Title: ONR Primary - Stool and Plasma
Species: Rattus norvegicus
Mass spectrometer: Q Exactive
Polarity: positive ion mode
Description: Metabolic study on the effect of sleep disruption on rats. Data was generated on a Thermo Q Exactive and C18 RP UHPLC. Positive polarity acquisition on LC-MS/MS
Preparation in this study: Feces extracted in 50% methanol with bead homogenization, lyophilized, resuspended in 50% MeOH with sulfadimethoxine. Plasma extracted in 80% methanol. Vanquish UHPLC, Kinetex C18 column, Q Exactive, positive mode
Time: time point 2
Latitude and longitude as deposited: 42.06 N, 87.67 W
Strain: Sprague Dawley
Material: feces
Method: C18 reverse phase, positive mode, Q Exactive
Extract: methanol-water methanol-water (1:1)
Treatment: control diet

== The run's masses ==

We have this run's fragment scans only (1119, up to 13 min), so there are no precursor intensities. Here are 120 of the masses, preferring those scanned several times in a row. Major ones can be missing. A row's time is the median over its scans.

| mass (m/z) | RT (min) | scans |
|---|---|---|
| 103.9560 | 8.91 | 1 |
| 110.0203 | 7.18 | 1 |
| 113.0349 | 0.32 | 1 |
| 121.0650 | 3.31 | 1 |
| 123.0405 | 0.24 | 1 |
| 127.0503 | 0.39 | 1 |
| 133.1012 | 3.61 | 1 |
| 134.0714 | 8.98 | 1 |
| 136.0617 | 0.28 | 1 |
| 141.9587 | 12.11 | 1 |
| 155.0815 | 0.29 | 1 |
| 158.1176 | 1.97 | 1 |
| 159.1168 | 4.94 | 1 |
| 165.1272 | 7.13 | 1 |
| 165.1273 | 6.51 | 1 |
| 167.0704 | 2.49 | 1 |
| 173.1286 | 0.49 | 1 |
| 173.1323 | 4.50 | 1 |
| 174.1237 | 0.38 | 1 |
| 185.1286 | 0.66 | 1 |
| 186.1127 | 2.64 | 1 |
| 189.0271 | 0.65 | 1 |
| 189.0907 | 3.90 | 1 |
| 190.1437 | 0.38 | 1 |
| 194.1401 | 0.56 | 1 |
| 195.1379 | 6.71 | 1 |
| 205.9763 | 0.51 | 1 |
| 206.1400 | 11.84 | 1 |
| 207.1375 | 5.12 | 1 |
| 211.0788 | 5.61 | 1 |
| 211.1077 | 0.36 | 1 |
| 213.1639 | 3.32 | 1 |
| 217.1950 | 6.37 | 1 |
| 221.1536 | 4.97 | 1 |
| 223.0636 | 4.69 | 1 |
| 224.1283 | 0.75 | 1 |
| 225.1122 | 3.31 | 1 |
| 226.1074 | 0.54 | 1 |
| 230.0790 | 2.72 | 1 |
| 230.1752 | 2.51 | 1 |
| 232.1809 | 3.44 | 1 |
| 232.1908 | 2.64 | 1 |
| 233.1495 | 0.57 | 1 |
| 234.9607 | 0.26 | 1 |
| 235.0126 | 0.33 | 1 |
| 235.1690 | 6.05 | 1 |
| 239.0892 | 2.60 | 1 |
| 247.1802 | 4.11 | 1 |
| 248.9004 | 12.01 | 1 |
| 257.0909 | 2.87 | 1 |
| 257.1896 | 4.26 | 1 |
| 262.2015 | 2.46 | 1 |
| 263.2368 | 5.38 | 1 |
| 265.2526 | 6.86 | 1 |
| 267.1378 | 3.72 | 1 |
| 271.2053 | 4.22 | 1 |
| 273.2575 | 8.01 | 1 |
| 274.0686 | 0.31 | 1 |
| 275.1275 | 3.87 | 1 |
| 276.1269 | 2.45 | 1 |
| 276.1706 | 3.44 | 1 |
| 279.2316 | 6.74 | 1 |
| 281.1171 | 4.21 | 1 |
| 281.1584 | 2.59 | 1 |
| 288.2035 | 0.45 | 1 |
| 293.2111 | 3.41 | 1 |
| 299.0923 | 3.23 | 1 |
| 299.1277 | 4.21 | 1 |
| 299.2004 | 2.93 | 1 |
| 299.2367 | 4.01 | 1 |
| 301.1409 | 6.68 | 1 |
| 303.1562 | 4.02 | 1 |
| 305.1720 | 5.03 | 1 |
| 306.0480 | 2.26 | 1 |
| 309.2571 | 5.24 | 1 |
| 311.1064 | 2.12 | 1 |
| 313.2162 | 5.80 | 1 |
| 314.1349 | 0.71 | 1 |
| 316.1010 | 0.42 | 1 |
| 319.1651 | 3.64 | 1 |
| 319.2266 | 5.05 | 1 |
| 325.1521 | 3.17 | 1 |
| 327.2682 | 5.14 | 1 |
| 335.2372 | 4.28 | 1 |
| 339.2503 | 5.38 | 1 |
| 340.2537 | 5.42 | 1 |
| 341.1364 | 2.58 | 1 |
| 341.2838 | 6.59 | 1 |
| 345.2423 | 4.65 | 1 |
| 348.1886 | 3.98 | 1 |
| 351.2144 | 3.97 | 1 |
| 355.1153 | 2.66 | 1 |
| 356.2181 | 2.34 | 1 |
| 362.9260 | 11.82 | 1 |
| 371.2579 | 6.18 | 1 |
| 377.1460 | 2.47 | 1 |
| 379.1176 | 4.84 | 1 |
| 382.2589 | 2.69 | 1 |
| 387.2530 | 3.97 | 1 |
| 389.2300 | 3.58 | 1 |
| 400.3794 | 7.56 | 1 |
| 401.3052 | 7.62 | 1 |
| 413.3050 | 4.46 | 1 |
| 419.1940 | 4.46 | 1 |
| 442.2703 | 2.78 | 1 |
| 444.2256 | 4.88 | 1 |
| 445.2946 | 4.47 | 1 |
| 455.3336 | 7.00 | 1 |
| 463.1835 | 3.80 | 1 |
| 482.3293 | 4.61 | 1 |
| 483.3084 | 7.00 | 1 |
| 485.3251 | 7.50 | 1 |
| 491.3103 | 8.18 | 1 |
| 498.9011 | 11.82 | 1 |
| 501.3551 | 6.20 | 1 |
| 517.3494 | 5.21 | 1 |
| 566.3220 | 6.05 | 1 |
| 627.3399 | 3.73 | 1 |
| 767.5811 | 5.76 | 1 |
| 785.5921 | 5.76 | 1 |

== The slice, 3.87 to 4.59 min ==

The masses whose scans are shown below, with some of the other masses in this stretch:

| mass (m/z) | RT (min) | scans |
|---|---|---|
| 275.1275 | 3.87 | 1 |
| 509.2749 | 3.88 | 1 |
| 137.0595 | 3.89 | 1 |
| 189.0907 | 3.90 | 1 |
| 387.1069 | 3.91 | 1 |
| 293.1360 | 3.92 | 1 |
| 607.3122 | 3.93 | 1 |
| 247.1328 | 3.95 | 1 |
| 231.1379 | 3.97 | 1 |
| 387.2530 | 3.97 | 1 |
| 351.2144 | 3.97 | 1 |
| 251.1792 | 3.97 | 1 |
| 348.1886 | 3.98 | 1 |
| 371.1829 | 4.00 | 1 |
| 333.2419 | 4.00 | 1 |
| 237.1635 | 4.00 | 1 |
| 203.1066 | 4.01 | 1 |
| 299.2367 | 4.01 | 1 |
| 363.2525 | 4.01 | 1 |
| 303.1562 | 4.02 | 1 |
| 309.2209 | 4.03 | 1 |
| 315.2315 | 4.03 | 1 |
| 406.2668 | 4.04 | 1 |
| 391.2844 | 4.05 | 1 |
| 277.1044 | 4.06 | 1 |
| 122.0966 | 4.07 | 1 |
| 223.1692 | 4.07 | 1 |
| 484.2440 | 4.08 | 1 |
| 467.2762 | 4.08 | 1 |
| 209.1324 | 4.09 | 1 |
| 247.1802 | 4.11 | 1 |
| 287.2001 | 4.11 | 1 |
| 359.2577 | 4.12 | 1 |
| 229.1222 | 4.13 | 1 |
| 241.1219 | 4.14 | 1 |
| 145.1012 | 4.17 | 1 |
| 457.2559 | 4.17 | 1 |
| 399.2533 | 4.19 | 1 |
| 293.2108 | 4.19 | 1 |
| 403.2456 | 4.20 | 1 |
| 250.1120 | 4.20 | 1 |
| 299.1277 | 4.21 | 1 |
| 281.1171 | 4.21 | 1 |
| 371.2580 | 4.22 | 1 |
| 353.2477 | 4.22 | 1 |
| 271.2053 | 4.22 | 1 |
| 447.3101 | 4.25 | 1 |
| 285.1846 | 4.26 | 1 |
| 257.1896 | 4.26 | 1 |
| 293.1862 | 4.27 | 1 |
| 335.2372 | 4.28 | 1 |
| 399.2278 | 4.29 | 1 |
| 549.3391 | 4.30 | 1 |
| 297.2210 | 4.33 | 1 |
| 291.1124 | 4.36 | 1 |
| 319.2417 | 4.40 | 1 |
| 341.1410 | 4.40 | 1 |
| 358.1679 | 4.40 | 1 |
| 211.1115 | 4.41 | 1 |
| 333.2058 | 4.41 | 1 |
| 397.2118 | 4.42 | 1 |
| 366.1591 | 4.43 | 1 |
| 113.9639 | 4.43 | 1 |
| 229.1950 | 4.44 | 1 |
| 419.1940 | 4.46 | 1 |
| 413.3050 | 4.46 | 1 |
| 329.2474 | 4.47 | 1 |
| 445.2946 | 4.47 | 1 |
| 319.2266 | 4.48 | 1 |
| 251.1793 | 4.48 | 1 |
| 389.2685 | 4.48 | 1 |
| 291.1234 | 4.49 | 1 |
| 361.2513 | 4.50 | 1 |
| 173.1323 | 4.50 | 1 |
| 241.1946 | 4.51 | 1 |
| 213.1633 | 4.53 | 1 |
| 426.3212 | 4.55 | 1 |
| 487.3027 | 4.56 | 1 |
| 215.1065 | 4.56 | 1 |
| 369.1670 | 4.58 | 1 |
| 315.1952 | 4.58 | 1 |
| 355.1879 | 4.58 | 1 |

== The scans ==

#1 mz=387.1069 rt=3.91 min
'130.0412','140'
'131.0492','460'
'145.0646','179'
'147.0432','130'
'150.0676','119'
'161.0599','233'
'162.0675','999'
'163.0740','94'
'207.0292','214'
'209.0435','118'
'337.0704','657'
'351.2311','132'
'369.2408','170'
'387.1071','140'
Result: Tentative: Cleomiscosin A (C20H18O8, [M+H]+), COc1cc(C2Oc3c(OC)cc4ccc(=O)oc4c3OC2CO)ccc1O, or a close isomer.
Fragment ions:
- 387.1071 C20H19O8+ precursor
- 337.0704 C19H13O6+
- 207.0292 C10H7O5+
- 162.0675 C10H10O2+•
- 161.0599 C10H9O2+
- 150.0676 C9H10O2+•
- 145.0646 C10H9O+
- 131.0492 C9H7O+
- 130.0412 C9H6O+•

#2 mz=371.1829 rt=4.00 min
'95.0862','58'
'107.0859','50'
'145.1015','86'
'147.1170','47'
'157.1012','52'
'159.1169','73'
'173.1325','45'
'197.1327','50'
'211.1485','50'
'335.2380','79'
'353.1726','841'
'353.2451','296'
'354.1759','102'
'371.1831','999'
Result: Likely formula C20H28O5 ([M+Na]+, ion C20H28NaO5+). Estimated probability 0.93.
Fragment ions:
- 371.1831 C20H28NaO5+ precursor
- 353.1726 C20H26NaO4+
- 211.1485 C16H19+
- 197.1327 C15H17+
- 173.1325 C13H17+
- 159.1169 C12H15+
- 157.1012 C12H13+
- 147.1170 C11H15+
- 145.1015 C11H13+
- 107.0859 C8H11+
- 95.0862 C7H11+

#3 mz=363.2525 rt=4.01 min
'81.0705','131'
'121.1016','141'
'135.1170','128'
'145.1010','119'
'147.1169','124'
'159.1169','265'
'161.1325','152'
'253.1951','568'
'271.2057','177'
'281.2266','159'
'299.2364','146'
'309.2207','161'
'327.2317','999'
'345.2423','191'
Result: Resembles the [M+H-H2O]+ spectrum of Muricholic acid (CC(CCC(=O)O)C1CCC2C3C(O)C(O)C4CC(O)CCC4(C)C3CCC12C, m/z 391.2843); the precursor differs by -C2H4. That gives C22H35O4+. The formula is firmer than the structure.
Fragment ions:
- 345.2423 C22H33O3+
- 327.2317 C22H31O2+
- 281.2266 C21H29+
- 161.1325 C12H17+
- 159.1169 C12H15+
- 147.1169 C11H15+
- 145.1010 C11H13+
- 135.1170 C10H15+
- 121.1016 C9H13+
- 81.0705 C6H9+

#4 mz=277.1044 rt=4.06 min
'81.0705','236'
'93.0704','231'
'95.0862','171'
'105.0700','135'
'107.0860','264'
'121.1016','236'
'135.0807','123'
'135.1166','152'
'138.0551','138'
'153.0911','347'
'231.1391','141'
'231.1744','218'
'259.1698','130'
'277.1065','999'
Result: Best ion formula, uncertain: C13H18NaO5+. Estimated probability 0.80.
Fragment ions:
- 277.1065 C13H18NaO5+ precursor
- 153.0911 C9H13O2+
- 135.1166 C10H15+
- 135.0807 C9H11O+
- 121.1016 C9H13+
- 107.0860 C8H11+
- 105.0700 C8H9+
- 95.0862 C7H11+
- 93.0704 C7H9+
- 81.0705 C6H9+

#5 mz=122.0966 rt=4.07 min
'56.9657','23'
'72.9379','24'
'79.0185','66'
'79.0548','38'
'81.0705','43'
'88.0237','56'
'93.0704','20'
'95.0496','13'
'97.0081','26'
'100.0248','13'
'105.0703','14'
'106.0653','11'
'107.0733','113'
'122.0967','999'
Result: The ion is C8H12N+. Estimated probability 0.99.
Fragment ions:
- 122.0967 C8H12N+ precursor
- 107.0733 C7H9N+•
- 106.0653 C7H8N+
- 105.0703 C8H9+
- 93.0704 C7H9+
- 81.0705 C6H9+
- 79.0548 C6H7+

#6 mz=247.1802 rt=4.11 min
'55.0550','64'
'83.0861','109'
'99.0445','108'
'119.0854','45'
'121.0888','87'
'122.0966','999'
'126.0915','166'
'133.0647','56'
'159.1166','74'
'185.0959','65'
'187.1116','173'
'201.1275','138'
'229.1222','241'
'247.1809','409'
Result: The ion is C15H23N2O+. Estimated probability 0.98.
Fragment ions:
- 247.1809 C15H23N2O+ precursor
- 201.1275 C14H17O+
- 187.1116 C13H15O+
- 159.1166 C12H15+
- 133.0647 C9H9O+
- 126.0915 C7H12NO+
- 122.0966 C8H12N+
- 119.0854 C9H11+
- 83.0861 C6H11+
- 55.0550 C4H7+

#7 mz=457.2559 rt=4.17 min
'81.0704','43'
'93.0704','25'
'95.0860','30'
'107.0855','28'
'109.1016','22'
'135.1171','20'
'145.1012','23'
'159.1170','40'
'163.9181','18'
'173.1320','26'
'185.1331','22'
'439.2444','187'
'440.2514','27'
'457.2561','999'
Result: Likely formula C25H38O6 ([M+Na]+, ion C25H38NaO6+). Estimated probability 0.90.
Fragment ions:
- 457.2561 C25H38NaO6+ precursor
- 185.1331 C14H17+
- 173.1320 C13H17+
- 159.1170 C12H15+
- 145.1012 C11H13+
- 135.1171 C10H15+
- 109.1016 C8H13+
- 107.0855 C8H11+
- 95.0860 C7H11+
- 93.0704 C7H9+
- 81.0704 C6H9+

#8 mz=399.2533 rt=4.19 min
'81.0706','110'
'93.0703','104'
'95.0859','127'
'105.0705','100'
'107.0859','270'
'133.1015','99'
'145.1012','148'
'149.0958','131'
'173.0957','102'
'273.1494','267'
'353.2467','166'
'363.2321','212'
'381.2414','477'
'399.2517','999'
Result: The ion is C25H35O4+. Estimated probability 1.00.
Fragment ions:
- 399.2517 C25H35O4+ precursor
- 363.2321 C25H31O2+
- 273.1494 C17H21O3+
- 173.0957 C12H13O+
- 149.0958 C10H13O+
- 145.1012 C11H13+
- 133.1015 C10H13+
- 107.0859 C8H11+
- 105.0705 C8H9+
- 95.0859 C7H11+
- 93.0703 C7H9+
- 81.0706 C6H9+

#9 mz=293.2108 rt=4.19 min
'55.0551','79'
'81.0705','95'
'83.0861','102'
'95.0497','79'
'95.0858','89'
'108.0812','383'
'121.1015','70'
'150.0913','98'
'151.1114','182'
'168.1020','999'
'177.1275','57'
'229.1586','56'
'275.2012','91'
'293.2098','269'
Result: The ion is C18H29O3+. Some main peaks are unassigned, so the spectrum may be mixed.

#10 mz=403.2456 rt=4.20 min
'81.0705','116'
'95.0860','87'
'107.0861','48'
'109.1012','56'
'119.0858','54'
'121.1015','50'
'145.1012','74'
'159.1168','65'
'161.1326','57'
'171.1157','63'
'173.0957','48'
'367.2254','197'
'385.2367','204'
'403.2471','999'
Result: Likely formula C22H36O5 ([M+Na]+, ion C22H36NaO5+). Estimated probability 0.90. Likely class: Steroids and steroid derivatives.
Candidates for C22H36O5 [M+Na]+, with the chance of each:
- Limaprost, CCCCC(C)CC(O)C=CC1C(O)CC(=O)C1CCCCC=CC(=O)O: 44%
- Dinoravicholic acid, CC(C(=O)O)C1C(O)CC2C3C(O)CC4CC(O)CCC4(C)C3CCC21C: 13%
- 16,16-dimethyl Prostaglandin E2, CCCCC(C)(C)C(O)C=CC1C(O)CC(=O)C1CC=CCCCC(=O)O: 9%
- Bisnorcholic acid, CC(C(=O)O)C1CCC2C3C(O)CC4CC(O)CCC4(C)C3CC(O)C12C: 3%
- CC(O)CCCCC(O)C=CC1C(O)CC2CC(=CCCCC(=O)O)CC21: 3%
- not listed: 28%
Fragment ions:
- 403.2471 C22H36NaO5+ precursor
- 385.2367 C22H34NaO4+
- 173.0957 C12H13O+
- 161.1326 C12H17+
- 159.1168 C12H15+
- 145.1012 C11H13+
- 121.1015 C9H13+
- 119.0858 C9H11+
- 109.1012 C8H13+
- 107.0861 C8H11+
- 95.0860 C7H11+
- 81.0705 C6H9+

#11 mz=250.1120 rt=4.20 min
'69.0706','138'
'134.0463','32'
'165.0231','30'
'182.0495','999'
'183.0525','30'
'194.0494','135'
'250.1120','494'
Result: [M+H]+ of C11H15N5S; best candidate, uncertain: N-(3-methylbut-2-enyl)-2-methylsulfanyl-7H-purin-6-amine, CSc1nc(NCC=C(C)C)c2[nH]cnc2n1. Estimated probability 0.62.
Candidates for C11H15N5S [M+H]+, with the chance of each:
- N-(3-methylbut-2-enyl)-2-methylsulfanyl-7H-purin-6-amine, CSc1nc(NCC=C(C)C)c2[nH]cnc2n1: 62%
- not listed: 38%
Fragment ions:
- 250.1120 C11H16N5S+ precursor
- 194.0494 C7H8N5S+
- 182.0495 C6H8N5S+
- 69.0706 C5H9+

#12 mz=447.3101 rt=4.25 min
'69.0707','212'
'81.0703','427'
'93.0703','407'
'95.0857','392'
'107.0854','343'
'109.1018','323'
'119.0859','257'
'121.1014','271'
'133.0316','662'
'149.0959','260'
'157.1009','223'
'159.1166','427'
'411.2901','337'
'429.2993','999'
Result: The ion is C27H43O5+. Estimated probability 0.98.
Fragment ions:
- 411.2901 C27H39O3+
- 159.1166 C12H15+
- 157.1009 C12H13+
- 149.0959 C10H13O+
- 121.1014 C9H13+
- 119.0859 C9H11+
- 109.1018 C8H13+
- 107.0854 C8H11+
- 95.0857 C7H11+
- 93.0703 C7H9+
- 81.0703 C6H9+
- 69.0707 C5H9+

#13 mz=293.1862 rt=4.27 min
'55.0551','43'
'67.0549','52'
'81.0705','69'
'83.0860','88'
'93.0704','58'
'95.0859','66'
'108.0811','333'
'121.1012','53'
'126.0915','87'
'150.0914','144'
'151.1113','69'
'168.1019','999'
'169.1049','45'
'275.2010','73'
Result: The ion is C16H25N2O3+. A better scan would help confirm this. Estimated probability 0.94.
Fragment ions:
- 168.1019 C9H14NO2+
- 151.1113 C10H15O+
- 150.0914 C9H12NO+
- 126.0915 C7H12NO+
- 121.1012 C9H13+
- 108.0811 C7H10N+
- 95.0859 C7H11+
- 93.0704 C7H9+
- 83.0860 C6H11+
- 81.0705 C6H9+
- 67.0549 C5H7+
- 55.0551 C4H7+

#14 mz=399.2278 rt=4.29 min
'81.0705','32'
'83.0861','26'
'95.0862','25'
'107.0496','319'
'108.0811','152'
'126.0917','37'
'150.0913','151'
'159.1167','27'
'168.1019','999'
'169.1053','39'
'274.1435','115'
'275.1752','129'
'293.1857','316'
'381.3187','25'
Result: Likely formula C23H30N2O4 ([M+H]+, ion C23H31N2O4+). Estimated probability 0.84.
Fragment ions:
- 293.1857 C16H25N2O3+
- 275.1752 C16H23N2O2+
- 274.1435 C16H20NO3+
- 168.1019 C9H14NO2+
- 150.0913 C9H12NO+
- 108.0811 C7H10N+
- 107.0496 C7H7O+

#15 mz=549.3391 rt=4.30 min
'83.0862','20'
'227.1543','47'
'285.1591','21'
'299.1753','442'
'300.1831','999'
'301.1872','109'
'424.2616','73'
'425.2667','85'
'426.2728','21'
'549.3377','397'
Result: Formula: undetermined. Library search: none.

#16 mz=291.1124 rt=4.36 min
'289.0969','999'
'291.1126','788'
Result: Tentative formulas, best first: C18H15N2O2+ 0.69. The first would be C18H14N2O2 as [M+H]+. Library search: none.

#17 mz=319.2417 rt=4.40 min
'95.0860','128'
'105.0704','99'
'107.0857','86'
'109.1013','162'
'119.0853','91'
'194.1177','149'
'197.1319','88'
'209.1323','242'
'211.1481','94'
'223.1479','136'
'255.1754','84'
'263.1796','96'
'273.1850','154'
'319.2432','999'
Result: Best ion formula, uncertain: C24H31+. A better scan would help confirm this. Estimated probability 0.75.
Fragment ions:
- 319.2432 C24H31+ precursor
- 263.1796 C20H23+
- 223.1479 C17H19+
- 211.1481 C16H19+
- 209.1323 C16H17+
- 119.0853 C9H11+
- 109.1013 C8H13+
- 107.0857 C8H11+
- 105.0704 C8H9+
- 95.0860 C7H11+

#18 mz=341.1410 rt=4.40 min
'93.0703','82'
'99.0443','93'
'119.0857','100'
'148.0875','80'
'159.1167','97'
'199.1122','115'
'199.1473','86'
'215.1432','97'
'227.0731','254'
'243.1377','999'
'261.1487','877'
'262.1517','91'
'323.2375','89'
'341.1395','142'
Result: Best ion formula, uncertain: C17H25O5S+. This ion alone may not settle the call. Estimated probability 0.65.
Fragment ions:
- 341.1395 C17H25O5S+ precursor
- 261.1487 C16H21O3+
- 243.1377 C16H19O2+
- 215.1432 C15H19O+
- 199.1122 C14H15O+
- 159.1167 C12H15+
- 119.0857 C9H11+
- 99.0443 C5H7O2+
- 93.0703 C7H9+

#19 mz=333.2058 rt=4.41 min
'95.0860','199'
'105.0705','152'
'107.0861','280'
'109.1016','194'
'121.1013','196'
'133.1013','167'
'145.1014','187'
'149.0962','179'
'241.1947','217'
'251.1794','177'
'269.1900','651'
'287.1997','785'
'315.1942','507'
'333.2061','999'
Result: Likely formula C20H28O4 ([M+H]+, ion C20H29O4+). Estimated probability 0.92.
Fragment ions:
- 333.2061 C20H29O4+ precursor
- 269.1900 C19H25O+
- 251.1794 C19H23+
- 241.1947 C18H25+
- 149.0962 C10H13O+
- 145.1014 C11H13+
- 133.1013 C10H13+
- 121.1013 C9H13+
- 109.1016 C8H13+
- 107.0861 C8H11+
- 105.0705 C8H9+
- 95.0860 C7H11+

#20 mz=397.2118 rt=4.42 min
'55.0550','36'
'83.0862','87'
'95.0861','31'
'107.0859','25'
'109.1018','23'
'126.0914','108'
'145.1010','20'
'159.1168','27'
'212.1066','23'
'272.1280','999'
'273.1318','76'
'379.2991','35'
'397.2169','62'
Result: The ion is C23H29N2O4+. Estimated probability 0.98.
Fragment ions:
- 397.2169 C23H29N2O4+ precursor
- 272.1280 C16H18NO3+
- 126.0914 C7H12NO+
- 83.0862 C6H11+

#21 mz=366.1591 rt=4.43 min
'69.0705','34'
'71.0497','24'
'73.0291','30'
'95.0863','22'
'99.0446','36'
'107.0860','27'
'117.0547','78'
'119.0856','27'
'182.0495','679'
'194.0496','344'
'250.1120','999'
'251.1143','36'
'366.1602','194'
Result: Likely formula C16H23N5O3S ([M+H]+, ion C16H24N5O3S+). Estimated probability 0.95. Likely class: Purine nucleosides.
Candidates for C16H23N5O3S [M+H]+, with the chance of each:
- CSc1nc(NCC=C(C)C)c2ncn(C3CC(O)C(CO)O3)c2n1 (in silico): 19%
- not listed: 81%
Fragment ions:
- 366.1602 C16H24N5O3S+ precursor
- 250.1120 C11H16N5S+
- 194.0496 C7H8N5S+
- 182.0495 C6H8N5S+
- 117.0547 C5H9O3+

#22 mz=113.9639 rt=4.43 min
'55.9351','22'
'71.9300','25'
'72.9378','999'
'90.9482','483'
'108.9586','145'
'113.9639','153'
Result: Probably not a sample metabolite as such: iron adduct ion, FeC2H4NO+. Estimated probability 0.97.

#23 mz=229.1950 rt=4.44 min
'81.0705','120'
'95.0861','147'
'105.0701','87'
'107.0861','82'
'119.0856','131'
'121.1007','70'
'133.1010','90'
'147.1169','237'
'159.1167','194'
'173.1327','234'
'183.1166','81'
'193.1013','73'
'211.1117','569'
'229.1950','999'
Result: The ion is C17H25+. Estimated probability 0.99.
Fragment ions:
- 229.1950 C17H25+ precursor
- 173.1327 C13H17+
- 159.1167 C12H15+
- 147.1169 C11H15+
- 133.1010 C10H13+
- 121.1007 C9H13+
- 119.0856 C9H11+
- 107.0861 C8H11+
- 105.0701 C8H9+
- 95.0861 C7H11+
- 81.0705 C6H9+

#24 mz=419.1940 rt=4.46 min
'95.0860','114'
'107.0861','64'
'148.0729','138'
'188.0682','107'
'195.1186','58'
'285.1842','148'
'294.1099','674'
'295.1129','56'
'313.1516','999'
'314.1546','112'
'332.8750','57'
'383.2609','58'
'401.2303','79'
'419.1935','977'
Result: Best ion formula, uncertain: C23H28N2NaO4+. A better scan would help confirm this.

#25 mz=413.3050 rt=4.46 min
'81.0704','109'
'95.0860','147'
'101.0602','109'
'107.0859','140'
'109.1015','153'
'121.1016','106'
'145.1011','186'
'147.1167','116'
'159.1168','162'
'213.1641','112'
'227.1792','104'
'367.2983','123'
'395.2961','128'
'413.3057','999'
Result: Level 3: related to the [M+H]+ ion of Dehydroeburicoic acid, C=C(CCC(C(=O)O)C1CCC2(C)C3=CCC4C(C)(CCC(O)C4(C)C)C3=CCC12C)C(C)C, with -C4H8 (-56.0626 Da). So [M+H]+ of C27H40O3. The link is tentative.
Fragment ions:
- 413.3057 C27H41O3+ precursor
- 227.1792 C17H23+
- 213.1641 C16H21+
- 159.1168 C12H15+
- 147.1167 C11H15+
- 145.1011 C11H13+
- 121.1016 C9H13+
- 109.1015 C8H13+
- 107.0859 C8H11+
- 95.0860 C7H11+
- 81.0704 C6H9+

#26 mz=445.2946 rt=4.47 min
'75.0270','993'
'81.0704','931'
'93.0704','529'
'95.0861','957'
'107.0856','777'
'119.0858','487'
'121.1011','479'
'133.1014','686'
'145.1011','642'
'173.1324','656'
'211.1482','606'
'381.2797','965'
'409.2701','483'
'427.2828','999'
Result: Best ion formula, uncertain: C27H41O5+. Estimated probability 0.67.
Fragment ions:
- 381.2797 C26H37O2+
- 211.1482 C16H19+
- 173.1324 C13H17+
- 145.1011 C11H13+
- 133.1014 C10H13+
- 121.1011 C9H13+
- 119.0858 C9H11+
- 107.0856 C8H11+
- 95.0861 C7H11+
- 93.0704 C7H9+
- 81.0704 C6H9+

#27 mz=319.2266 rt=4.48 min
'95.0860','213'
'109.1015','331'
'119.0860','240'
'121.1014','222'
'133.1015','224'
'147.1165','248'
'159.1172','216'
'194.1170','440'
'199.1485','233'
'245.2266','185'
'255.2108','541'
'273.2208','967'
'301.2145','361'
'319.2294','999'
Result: Mass differences fit CH2O2 to 273.2208, CH2O2 + H2O to 255.2108, C2H2O3 to 245.2266. Small ions: 159.1172 C12H15+, 133.1015 C10H13+, 121.1014 C9H13+, 119.0860 C9H11+, 109.1015 C8H13+, 95.0860 C7H11+. Formula: undetermined. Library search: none.

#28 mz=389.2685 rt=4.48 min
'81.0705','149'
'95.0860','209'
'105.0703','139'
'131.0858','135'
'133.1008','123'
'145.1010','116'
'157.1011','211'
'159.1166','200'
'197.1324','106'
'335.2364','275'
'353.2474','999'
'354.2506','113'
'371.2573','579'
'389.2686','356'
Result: Likely formula C24H40O6 ([M+H-2H2O]+, ion C24H37O4+). Estimated probability 0.83. Likely class: Steroids and steroid derivatives.
Candidates, with the chance of each:
- 3beta,7alpha,12alpha-Trihydroxychol-5-en-24-oic Acid, CC(CCC(=O)O)C1CCC2C3C(O)C=C4CC(O)CCC4(C)C3CC(O)C12C as [M+H-H2O]+: 11%
- CC(CCC(=O)O)C1CCC2C3C(O)C(O)C4CC(O)CCC4(C)C3CC(O)C12C as [M+H-2H2O]+: 5%
- CC(CCC(=O)O)C1CCC2C3C(=O)C(O)C4CC(O)CCC4(C)C3CCC12C as [M+H-H2O]+: 4%
- not listed: 80%
Fragment ions:
- 389.2686 C24H37O4+ precursor
- 353.2474 C24H33O2+
- 197.1324 C15H17+
- 159.1166 C12H15+
- 157.1011 C12H13+
- 145.1010 C11H13+
- 133.1008 C10H13+
- 131.0858 C10H11+
- 105.0703 C8H9+
- 95.0860 C7H11+
- 81.0705 C6H9+

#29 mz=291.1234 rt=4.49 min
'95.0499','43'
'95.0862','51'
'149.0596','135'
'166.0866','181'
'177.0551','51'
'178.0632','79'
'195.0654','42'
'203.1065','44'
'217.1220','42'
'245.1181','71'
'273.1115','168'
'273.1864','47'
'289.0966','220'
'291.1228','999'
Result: Reads as metal adduct ion. Estimated probability 0.51.

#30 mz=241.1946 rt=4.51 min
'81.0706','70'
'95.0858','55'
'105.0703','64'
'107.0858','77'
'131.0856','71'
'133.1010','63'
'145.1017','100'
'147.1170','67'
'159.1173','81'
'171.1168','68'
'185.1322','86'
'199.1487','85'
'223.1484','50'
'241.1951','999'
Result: Likely formula C18H28O2 ([M+H-2H2O]+, ion C18H25+). Estimated probability 0.80.
Candidates, with the chance of each:
- 19 norandrosterone, CC12CCC3C4CCC(O)CC4CCC3C1CCC2=O as [M+H-2H2O]+: 21%
- CC1=C2CCC3C4=C(CCC3C2CC1)CC(O)CC4 as [M+H-H2O]+: 8%
- CC12CCC3C4=C(CCCC4)CCC3C1CCC2=O as [M+H-H2O]+: 3%
- not listed: 68%
Fragment ions:
- 241.1951 C18H25+ precursor
- 199.1487 C15H19+
- 185.1322 C14H17+
- 171.1168 C13H15+
- 159.1173 C12H15+
- 147.1170 C11H15+
- 145.1017 C11H13+
- 133.1010 C10H13+
- 131.0856 C10H11+
- 107.0858 C8H11+
- 105.0703 C8H9+
- 95.0858 C7H11+
- 81.0706 C6H9+

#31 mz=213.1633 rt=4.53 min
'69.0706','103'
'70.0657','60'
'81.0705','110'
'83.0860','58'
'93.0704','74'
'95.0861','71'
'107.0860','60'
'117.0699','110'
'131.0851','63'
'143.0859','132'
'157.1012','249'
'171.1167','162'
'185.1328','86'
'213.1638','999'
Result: Mass differences fit C2H4 to 185.1328, C3H6 to 171.1167, C4H8 to 157.1012. Small ions: 171.1167 C13H15+, 157.1012 C12H13+, 143.0859 C11H11+, 117.0699 C9H9+, 107.0860 C8H11+, 95.0861 C7H11+, 93.0704 C7H9+, 83.0860 C6H11+, 81.0705 C6H9+. Formula: undetermined. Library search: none.

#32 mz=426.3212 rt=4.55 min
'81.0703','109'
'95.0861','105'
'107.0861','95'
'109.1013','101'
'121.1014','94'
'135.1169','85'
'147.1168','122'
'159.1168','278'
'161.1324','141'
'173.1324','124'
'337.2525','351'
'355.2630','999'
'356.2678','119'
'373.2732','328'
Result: Likely Muricholic acid, CC(CCC(=O)O)C1CCC2C3C(O)C(O)C4CC(O)CCC4(C)C3CCC12C (C24H40O5, [M+NH4]+). Estimated probability 0.73. Likely class: Steroids and steroid derivatives.
Candidates for C24H40O5 [M+NH4]+, with the chance of each:
- Muricholic acid, CC(CCC(=O)O)C1CCC2C3C(O)C(O)C4CC(O)CCC4(C)C3CCC12C: 73%
- CC(CCC(=O)O)C1CCC2C3C(O)CC4CC(O)CCC4(C)C3C(O)CC12C: 5%
- not listed: 22%
Fragment ions:
- 355.2630 C24H35O2+
- 337.2525 C24H33O+
- 173.1324 C13H17+
- 161.1324 C12H17+
- 159.1168 C12H15+
- 147.1168 C11H15+
- 135.1169 C10H15+
- 121.1014 C9H13+
- 109.1013 C8H13+
- 107.0861 C8H11+
- 95.0861 C7H11+
- 81.0703 C6H9+

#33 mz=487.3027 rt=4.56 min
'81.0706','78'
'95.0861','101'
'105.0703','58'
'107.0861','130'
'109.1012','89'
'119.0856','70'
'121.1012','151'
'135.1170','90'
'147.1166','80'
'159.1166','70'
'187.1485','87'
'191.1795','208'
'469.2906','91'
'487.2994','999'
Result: Small ions: 159.1166 C12H15+, 135.1170 C10H15+, 121.1012 C9H13+, 119.0856 C9H11+, 109.1012 C8H13+, 107.0861 C8H11+, 105.0703 C8H9+, 95.0861 C7H11+. Tentative formulas, best first: C27H44NaO6+ 0.30; C24H43N2O8+ 0.13. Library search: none.

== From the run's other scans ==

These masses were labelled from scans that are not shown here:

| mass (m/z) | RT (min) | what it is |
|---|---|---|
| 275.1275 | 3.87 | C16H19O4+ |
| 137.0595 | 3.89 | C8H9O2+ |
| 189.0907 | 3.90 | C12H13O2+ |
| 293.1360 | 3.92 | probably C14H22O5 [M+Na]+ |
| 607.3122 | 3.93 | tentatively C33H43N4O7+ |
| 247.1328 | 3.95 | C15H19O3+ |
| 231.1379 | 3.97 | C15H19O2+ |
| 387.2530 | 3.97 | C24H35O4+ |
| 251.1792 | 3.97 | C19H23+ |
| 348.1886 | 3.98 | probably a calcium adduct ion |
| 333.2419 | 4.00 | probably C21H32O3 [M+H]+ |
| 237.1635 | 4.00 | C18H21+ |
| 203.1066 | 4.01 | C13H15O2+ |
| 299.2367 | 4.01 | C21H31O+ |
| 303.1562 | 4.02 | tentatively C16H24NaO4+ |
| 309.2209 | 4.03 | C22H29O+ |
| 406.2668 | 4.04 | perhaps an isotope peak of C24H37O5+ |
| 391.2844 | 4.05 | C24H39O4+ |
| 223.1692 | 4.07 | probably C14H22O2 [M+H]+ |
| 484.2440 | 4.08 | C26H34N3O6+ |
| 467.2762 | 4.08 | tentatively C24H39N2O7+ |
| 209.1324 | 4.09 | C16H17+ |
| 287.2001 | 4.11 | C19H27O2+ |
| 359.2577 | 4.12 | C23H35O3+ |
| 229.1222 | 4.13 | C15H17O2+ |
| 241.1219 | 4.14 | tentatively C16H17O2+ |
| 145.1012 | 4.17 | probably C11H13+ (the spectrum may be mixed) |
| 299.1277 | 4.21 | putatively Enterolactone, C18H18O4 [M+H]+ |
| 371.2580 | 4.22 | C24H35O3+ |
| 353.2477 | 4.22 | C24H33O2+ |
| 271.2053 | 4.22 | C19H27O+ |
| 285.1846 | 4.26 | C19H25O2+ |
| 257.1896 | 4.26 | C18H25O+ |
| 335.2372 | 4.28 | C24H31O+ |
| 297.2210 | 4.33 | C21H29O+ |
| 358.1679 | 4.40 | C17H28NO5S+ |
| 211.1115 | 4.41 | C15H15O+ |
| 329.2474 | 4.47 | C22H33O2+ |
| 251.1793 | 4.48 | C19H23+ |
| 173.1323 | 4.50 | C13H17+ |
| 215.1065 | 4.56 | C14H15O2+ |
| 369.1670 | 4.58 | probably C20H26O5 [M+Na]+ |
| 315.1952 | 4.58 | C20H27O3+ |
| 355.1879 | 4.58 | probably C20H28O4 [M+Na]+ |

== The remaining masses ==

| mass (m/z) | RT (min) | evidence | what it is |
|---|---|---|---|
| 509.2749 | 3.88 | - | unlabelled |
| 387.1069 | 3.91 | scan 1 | tentatively Cleomiscosin A or an isomer, C20H18O8 [M+H]+ |
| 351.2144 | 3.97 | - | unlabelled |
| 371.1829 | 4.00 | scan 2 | probably C20H28O5 [M+Na]+ |
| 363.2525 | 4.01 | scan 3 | C22H35O4+ |
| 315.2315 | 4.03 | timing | probably [M+H-H2O]+ of the molecule that gives 333.2419 (C21H32O3) |
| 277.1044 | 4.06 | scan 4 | tentatively C13H18NaO5+ |
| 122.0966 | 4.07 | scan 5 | C8H12N+ |
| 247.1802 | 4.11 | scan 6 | C15H23N2O+ |
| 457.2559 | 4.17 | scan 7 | probably C25H38O6 [M+Na]+ |
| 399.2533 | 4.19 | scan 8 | C25H35O4+ |
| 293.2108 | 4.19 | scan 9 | probably C18H29O3+ (the spectrum may be mixed) |
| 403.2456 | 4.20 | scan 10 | probably C22H36O5 [M+Na]+ |
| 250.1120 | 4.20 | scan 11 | tentatively N-(3-methylbut-2-enyl)-2-methylsulfanyl-7H-purin-6-amine, C11H15N5S [M+H]+ |
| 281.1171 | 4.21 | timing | probably [M+H-H2O]+ of the molecule that gives 299.1277 (putatively Enterolactone) |
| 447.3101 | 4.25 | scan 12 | C27H43O5+ |
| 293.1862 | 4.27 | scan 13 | probably C16H25N2O3+ |
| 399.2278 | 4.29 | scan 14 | probably C23H30N2O4 [M+H]+ |
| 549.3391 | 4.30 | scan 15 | unlabelled |
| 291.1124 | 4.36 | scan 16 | unlabelled |
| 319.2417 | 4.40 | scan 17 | tentatively C24H31+ |
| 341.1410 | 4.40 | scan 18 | tentatively C17H25O5S+ |
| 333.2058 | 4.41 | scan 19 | probably C20H28O4 [M+H]+ |
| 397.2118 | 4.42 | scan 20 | C23H29N2O4+ |
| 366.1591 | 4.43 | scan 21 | probably C16H23N5O3S [M+H]+ |
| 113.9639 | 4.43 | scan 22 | probably an iron adduct ion |
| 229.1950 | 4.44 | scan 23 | C17H25+ |
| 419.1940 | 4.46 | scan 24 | tentatively C23H28N2NaO4+ |
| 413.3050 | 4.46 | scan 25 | probably C27H40O3 [M+H]+ |
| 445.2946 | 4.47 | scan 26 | tentatively C27H41O5+ |
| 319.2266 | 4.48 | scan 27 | unlabelled |
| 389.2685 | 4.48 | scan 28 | probably C24H40O6 [M+H-2H2O]+ |
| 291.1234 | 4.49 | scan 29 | probably a metal adduct ion |
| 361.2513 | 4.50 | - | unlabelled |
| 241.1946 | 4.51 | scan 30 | probably C18H28O2 [M+H-2H2O]+ |
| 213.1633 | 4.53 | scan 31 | unlabelled |
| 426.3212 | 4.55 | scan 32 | likely Muricholic acid, C24H40O5 [M+NH4]+ |
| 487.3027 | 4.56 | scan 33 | unlabelled |

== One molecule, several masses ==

- At 4.00 min, 2 masses probably come from one molecule, C21H32O3: 333.2419 [M+H]+ and 315.2315 [M+H-H2O]+.
- At 4.21 min, 2 masses probably come from one molecule, putatively Enterolactone (C18H18O4): 299.1277 [M+H]+ and 281.1171 [M+H-H2O]+.